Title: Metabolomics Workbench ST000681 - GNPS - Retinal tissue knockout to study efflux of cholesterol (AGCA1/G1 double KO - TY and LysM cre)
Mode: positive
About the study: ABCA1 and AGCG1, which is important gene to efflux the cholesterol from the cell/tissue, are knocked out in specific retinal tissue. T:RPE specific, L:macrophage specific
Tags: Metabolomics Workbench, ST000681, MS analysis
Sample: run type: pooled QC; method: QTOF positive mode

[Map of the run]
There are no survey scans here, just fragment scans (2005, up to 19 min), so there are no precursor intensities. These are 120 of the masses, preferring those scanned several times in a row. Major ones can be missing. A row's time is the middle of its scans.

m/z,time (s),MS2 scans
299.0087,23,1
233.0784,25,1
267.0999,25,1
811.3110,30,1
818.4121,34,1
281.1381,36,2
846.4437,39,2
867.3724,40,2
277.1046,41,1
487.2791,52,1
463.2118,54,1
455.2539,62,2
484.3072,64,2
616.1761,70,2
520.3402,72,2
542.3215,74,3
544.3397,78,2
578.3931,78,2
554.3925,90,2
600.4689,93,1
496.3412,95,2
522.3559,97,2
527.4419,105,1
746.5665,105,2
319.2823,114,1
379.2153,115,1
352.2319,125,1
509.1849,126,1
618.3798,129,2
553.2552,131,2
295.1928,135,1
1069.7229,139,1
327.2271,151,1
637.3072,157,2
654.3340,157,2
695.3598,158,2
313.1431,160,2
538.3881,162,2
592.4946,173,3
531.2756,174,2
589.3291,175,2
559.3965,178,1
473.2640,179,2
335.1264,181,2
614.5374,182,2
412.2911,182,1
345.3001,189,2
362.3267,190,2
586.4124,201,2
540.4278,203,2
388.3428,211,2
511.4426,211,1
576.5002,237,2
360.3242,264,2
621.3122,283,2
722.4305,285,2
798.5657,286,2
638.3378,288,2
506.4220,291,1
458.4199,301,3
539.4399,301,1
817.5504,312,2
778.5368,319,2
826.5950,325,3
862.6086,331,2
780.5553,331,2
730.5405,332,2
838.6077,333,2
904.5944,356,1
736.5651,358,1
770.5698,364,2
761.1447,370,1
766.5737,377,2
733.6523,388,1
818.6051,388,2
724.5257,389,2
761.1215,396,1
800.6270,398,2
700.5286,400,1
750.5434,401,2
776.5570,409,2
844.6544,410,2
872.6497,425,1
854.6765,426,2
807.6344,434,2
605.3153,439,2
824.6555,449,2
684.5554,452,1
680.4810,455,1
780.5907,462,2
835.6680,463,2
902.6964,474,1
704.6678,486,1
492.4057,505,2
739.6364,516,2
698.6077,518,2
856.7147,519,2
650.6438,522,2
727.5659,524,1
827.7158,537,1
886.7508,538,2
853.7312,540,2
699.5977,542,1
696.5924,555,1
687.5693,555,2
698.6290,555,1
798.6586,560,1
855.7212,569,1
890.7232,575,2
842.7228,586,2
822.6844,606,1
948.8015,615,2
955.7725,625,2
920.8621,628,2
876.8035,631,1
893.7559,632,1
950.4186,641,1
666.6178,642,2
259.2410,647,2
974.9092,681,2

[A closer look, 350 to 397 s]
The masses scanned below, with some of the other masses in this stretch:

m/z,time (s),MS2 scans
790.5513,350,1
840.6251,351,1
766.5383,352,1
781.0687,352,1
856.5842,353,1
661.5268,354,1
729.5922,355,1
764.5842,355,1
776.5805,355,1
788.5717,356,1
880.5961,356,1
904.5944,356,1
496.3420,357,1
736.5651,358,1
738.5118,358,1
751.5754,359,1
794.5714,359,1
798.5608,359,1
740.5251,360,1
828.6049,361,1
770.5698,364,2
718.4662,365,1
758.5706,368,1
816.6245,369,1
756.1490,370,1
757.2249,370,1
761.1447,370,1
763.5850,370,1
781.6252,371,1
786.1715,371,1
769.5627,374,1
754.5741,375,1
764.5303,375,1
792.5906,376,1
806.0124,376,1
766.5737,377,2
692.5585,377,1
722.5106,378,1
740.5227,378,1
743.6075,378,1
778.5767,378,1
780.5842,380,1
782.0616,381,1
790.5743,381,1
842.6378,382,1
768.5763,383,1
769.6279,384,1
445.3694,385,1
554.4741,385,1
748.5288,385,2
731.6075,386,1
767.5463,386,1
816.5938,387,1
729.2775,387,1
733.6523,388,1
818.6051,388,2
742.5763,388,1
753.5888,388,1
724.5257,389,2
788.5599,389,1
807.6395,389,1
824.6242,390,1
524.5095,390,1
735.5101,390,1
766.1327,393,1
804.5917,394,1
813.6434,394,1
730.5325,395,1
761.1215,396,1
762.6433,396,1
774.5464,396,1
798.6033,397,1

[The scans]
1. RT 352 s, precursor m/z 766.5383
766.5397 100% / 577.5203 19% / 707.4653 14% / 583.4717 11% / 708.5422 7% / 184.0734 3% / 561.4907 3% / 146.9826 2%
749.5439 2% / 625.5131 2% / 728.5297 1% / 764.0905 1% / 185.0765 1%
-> The ion is C41H78NNaO8P+. Confidence 0.95. Class: Glycerophospholipids.
Peak assignments: 146.9826 = C2H5NaO4P+; 577.5203 = C37H69O4+; 625.5131 = C39H70NaO4+; 707.4653 = C38H69NaO8P+; 766.5397 = C41H78NNaO8P+ precursor

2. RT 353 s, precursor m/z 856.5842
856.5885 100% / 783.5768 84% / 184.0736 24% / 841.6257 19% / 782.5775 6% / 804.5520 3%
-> Tentative composition C50H83NO8P+.

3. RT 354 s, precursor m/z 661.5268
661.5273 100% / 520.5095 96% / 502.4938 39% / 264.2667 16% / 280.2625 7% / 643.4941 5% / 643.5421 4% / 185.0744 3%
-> Likely the lipid PE-Cer 34:1;O2 (C36H73N2O6P, [M+H]+). Confidence 0.73.
Peak assignments: 264.2667 = C18H34N+; 280.2625 = C18H34NO+; 520.5095 = C34H66NO2+; 661.5273 = C36H74N2O6P+ precursor

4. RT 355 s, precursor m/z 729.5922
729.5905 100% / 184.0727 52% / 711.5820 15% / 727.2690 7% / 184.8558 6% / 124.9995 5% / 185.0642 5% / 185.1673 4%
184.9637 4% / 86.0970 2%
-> SM 36:2;O2, C41H81N2O6P, [M+H]+; sphingomyelin by its class-specific fragments. Sum composition; the individual chains are not resolved.
Peak assignments: 86.0970 = C5H12N+; 124.9995 = C2H6O4P+; 184.0727 = C5H15NO4P+; 711.5820 = C41H80N2O5P+; 729.5905 = C41H82N2O6P+ precursor

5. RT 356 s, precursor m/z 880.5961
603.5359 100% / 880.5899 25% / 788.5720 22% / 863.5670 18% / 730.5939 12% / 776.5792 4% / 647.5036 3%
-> Lipid: PI 36:2 (C45H83O13P, [M+NH4]+). Sum composition; the individual chains are not resolved.
Peak assignments: 603.5359 = C39H71O4+; 776.5792 = C42H83NO9P+; 863.5670 = C45H84O13P+; 880.5899 = C45H87NO13P+ precursor

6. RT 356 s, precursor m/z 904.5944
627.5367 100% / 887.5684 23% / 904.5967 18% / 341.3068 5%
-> The ion is C47H87NO13P+. Confidence 0.99. Class: Glycerophospholipids.
Peak assignments: 887.5684 = C47H84O13P+; 904.5967 = C47H87NO13P+ precursor

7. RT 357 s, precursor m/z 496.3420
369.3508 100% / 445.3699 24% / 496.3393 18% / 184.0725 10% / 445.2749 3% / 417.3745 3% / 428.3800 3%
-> Tentative composition C31H46NO4+. The call may need more than this one scan.

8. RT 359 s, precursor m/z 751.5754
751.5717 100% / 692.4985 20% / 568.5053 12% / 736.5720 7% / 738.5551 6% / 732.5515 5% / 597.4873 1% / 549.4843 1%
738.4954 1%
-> Comes out with scan 4, and together they fit one molecule, C41H81N2O6P, as [M+H]+ there and [M+Na]+ here. Likely the lipid SM 36:2;O2 (C41H81N2O6P, [M+Na]+). Confidence 0.80.
Peak assignments: 692.4985 = C38H72NNaO6P+; 751.5717 = C41H81N2NaO6P+ precursor

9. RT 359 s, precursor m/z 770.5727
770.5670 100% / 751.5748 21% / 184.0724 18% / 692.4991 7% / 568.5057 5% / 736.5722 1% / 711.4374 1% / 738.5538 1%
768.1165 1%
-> Tentative composition C43H81NO8P+. Confidence 0.72.
Peak assignments: 184.0724 = C5H15NO4P+; 692.4991 = C40H71NO6P+; 770.5670 = C43H81NO8P+ precursor

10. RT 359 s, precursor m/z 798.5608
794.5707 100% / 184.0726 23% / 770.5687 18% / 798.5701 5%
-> Tentative composition C42H82NNaO9P+. This ion alone may not settle the call. Much of the strong signal is not assigned to this ion.

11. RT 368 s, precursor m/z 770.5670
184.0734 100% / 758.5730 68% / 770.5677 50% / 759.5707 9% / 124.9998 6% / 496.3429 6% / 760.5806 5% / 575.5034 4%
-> The ion is C43H81NO8P+. Confidence 0.93. Class: Glycerophospholipids.
Peak assignments: 124.9998 = C2H6O4P+; 184.0734 = C5H15NO4P+; 770.5677 = C43H81NO8P+ precursor

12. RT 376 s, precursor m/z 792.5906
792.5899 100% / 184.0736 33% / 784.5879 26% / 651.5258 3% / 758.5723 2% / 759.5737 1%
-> Level 3: PC O-38:6 | C46H82NO7P | [M+H]+. Only the total of carbons and double bonds is known.
Peak assignments: 184.0736 = C5H15NO4P+; 792.5899 = C46H83NO7P+ precursor

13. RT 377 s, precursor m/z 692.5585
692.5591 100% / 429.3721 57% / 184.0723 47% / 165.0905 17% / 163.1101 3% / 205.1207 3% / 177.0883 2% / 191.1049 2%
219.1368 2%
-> Level 3: PC O-30:0 | C38H78NO7P | [M+H]+.
Peak assignments: 165.0905 = C10H13O2+; 184.0723 = C5H15NO4P+; 692.5591 = C38H79NO7P+ precursor

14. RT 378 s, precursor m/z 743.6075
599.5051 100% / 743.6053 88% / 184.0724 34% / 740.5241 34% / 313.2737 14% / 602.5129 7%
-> Tentative composition C42H84N2O6P+. This scan alone may not settle the call.

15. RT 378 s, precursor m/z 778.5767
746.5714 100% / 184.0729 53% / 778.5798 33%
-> Tentative composition C45H81NO7P+. Much of the strong signal is not assigned to this ion.

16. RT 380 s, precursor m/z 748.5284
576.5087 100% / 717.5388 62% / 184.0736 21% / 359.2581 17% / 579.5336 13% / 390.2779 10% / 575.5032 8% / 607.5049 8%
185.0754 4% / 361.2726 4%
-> Tentative composition C43H75NO7P+.

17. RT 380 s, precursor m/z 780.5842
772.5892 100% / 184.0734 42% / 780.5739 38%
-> Tentative composition C45H81NO7P+. What was isolated is the M+2 isotope of that ion.

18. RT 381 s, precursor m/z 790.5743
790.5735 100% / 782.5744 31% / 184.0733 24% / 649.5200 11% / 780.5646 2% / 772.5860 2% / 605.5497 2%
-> [M+H]+ of PC O-38:7, C46H80NO7P (rule-based lipid annotation).
Peak assignments: 184.0733 = C5H15NO4P+; 605.5497 = C39H73O4+; 790.5735 = C46H81NO7P+ precursor

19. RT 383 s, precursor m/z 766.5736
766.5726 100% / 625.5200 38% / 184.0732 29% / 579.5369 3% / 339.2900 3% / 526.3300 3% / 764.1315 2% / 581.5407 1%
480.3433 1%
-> ether phosphatidylcholine; PC O-36:5; C44H80NO7P; [M+H]+.
Peak assignments: 184.0732 = C5H15NO4P+; 339.2900 = C21H39O3+; 526.3300 = C28H49NO6P+; 766.5726 = C44H81NO7P+ precursor

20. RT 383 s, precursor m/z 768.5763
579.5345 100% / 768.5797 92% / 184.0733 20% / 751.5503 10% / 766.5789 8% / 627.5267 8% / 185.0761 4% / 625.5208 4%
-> The ion is C40H83NO10P+. Confidence 0.99. Class: Glycerophospholipids.
Peak assignments: 184.0733 = C5H15NO4P+; 579.5345 = C37H71O4+; 751.5503 = C40H80O10P+; 768.5797 = C40H83NO10P+ precursor

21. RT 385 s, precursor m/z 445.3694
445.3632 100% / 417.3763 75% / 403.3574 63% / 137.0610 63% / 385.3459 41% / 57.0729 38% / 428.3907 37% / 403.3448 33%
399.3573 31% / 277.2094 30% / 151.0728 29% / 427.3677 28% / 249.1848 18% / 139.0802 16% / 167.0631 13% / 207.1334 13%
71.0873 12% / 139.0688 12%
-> Neutral losses: C2H2O to 403.3574, C2H4O2 to 385.3459.

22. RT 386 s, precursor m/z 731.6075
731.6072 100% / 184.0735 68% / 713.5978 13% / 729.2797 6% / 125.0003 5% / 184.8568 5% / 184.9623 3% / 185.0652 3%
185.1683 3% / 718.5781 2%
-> Lipid: SM 36:1;O2 (C41H83N2O6P, [M+H]+). Only the total of carbons and double bonds is known.
Peak assignments: 125.0003 = C2H6O4P+; 184.0735 = C5H15NO4P+; 713.5978 = C41H82N2O5P+; 731.6072 = C41H84N2O6P+ precursor

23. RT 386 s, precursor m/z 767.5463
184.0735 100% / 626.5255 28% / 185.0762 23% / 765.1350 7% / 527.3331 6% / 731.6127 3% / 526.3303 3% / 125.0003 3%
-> Tentative composition C43H77NO8P+. What was isolated is the M+1 isotope of that ion. Confidence 0.52.

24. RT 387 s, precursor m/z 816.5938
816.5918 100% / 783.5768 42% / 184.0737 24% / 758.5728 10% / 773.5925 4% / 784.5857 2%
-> [M+H]+ of PC O-40:8, C48H82NO7P (rule-based lipid annotation). Only the total of carbons and double bonds is known.
Peak assignments: 184.0737 = C5H15NO4P+; 816.5918 = C48H83NO7P+ precursor

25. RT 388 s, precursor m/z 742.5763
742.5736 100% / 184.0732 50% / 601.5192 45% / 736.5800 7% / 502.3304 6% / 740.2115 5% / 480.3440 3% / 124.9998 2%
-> [M+H]+ of PC O-34:3, C42H80NO7P (rule-based lipid annotation).
Peak assignments: 124.9998 = C2H6O4P+; 184.0732 = C5H15NO4P+; 480.3440 = C24H51NO6P+; 502.3304 = C26H49NO6P+; 601.5192 = C39H69O4+; 742.5736 = C42H81NO7P+ precursor

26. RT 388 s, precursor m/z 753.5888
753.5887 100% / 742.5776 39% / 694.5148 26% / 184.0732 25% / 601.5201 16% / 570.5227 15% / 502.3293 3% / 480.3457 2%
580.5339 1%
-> Comes out with scan 22, and the two masses fit one molecule, C41H83N2O6P, as [M+H]+ there and [M+Na]+ here. Without that clue: Tentative composition C43H82N2O6P+. This scan alone may not settle the call. Confidence 0.70.
Peak assignments: 184.0732 = C5H15NO4P+; 480.3457 = C24H51NO6P+; 502.3293 = C26H49NO6P+; 570.5227 = C38H68NO2+; 694.5148 = C40H73NO6P+; 753.5887 = C43H82N2O6P+ precursor

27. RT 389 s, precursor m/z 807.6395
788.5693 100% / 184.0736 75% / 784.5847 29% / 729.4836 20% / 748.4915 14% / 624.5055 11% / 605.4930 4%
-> Tentative composition C47H88N2O6P+.

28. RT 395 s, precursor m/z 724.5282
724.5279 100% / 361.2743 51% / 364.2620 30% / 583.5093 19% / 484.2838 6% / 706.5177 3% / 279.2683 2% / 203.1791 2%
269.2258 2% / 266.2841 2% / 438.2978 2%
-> The ion is C41H75NO7P+. Confidence 1.00. Class: Glycerophospholipids.
Peak assignments: 203.1791 = C15H23+; 279.2683 = C19H35O+; 361.2743 = C23H37O3+; 484.2838 = C25H43NO6P+; 583.5093 = C39H67O3+; 706.5177 = C41H73NO6P+; 724.5279 = C41H75NO7P+ precursor

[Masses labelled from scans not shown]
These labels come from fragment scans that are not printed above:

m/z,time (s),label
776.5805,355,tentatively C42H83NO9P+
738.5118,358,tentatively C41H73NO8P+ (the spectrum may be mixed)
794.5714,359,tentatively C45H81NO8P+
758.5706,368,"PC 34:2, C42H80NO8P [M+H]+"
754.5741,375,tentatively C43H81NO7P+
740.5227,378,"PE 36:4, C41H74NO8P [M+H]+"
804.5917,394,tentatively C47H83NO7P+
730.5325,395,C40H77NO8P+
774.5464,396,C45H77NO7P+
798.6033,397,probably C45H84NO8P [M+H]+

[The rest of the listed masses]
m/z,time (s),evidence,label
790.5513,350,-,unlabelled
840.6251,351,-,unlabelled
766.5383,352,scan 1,C41H78NNaO8P+
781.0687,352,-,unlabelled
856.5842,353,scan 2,tentatively C50H83NO8P+
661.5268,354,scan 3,"likely PE-Cer 34:1;O2, C36H73N2O6P [M+H]+"
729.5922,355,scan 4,"SM 36:2;O2, C41H81N2O6P [M+H]+"
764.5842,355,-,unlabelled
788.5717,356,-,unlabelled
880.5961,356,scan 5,"PI 36:2, C45H83O13P [M+NH4]+"
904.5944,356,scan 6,C47H87NO13P+
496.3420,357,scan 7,tentatively C31H46NO4+
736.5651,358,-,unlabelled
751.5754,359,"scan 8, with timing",probably [M+Na]+ of the molecule that gives 729.5922 (SM 36:2;O2)
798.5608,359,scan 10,tentatively C42H82NNaO9P+ (the spectrum may be mixed)
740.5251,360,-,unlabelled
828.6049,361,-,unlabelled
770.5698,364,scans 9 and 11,tentatively C43H81NO8P+
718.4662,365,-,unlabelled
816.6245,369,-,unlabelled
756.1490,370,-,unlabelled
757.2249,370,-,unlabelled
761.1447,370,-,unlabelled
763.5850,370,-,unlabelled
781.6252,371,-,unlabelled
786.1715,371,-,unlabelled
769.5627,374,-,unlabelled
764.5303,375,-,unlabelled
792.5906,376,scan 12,"PC O-38:6, C46H82NO7P [M+H]+"
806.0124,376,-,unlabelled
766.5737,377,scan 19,"PC O-36:5, C44H80NO7P [M+H]+"
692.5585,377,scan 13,"PC O-30:0, C38H78NO7P [M+H]+"
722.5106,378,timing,probably [M+H-H2O]+ of the molecule that gives 740.5227 (PE 36:4)
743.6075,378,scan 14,tentatively C42H84N2O6P+
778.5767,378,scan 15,tentatively C45H81NO7P+ (the spectrum may be mixed)
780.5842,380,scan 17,perhaps an isotope peak of C45H81NO7P+
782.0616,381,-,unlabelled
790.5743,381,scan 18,"PC O-38:7, C46H80NO7P [M+H]+"
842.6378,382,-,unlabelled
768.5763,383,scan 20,C40H83NO10P+
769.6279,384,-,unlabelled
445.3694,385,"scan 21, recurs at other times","unlabelled (perhaps background, or a peak's tail)"
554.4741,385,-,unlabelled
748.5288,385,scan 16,tentatively C43H75NO7P+
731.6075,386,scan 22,"SM 36:1;O2, C41H83N2O6P [M+H]+"
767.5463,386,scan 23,perhaps an isotope peak of C43H77NO8P+
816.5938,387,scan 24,"PC O-40:8, C48H82NO7P [M+H]+"
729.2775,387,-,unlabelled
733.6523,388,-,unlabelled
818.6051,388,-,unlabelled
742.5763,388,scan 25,"PC O-34:3, C42H80NO7P [M+H]+"
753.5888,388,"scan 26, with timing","tentatively C43H82N2O6P+, though it may just be [M+Na]+ of the molecule that gives 731.6075 (SM 36:1;O2)"
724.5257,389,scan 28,C41H75NO7P+
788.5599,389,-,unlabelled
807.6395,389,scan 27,tentatively C47H88N2O6P+
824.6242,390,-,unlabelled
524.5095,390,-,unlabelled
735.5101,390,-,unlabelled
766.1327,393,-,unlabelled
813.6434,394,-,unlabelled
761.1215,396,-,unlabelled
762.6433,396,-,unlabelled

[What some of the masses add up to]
- At 355 s, 2 masses probably come from one molecule, SM 36:2;O2 (C41H81N2O6P): 729.5922 [M+H]+ and 751.5754 [M+Na]+.
- At 378 s, 2 masses probably come from one molecule, PE 36:4 (C41H74NO8P): 740.5227 [M+H]+ and 722.5106 [M+H-H2O]+.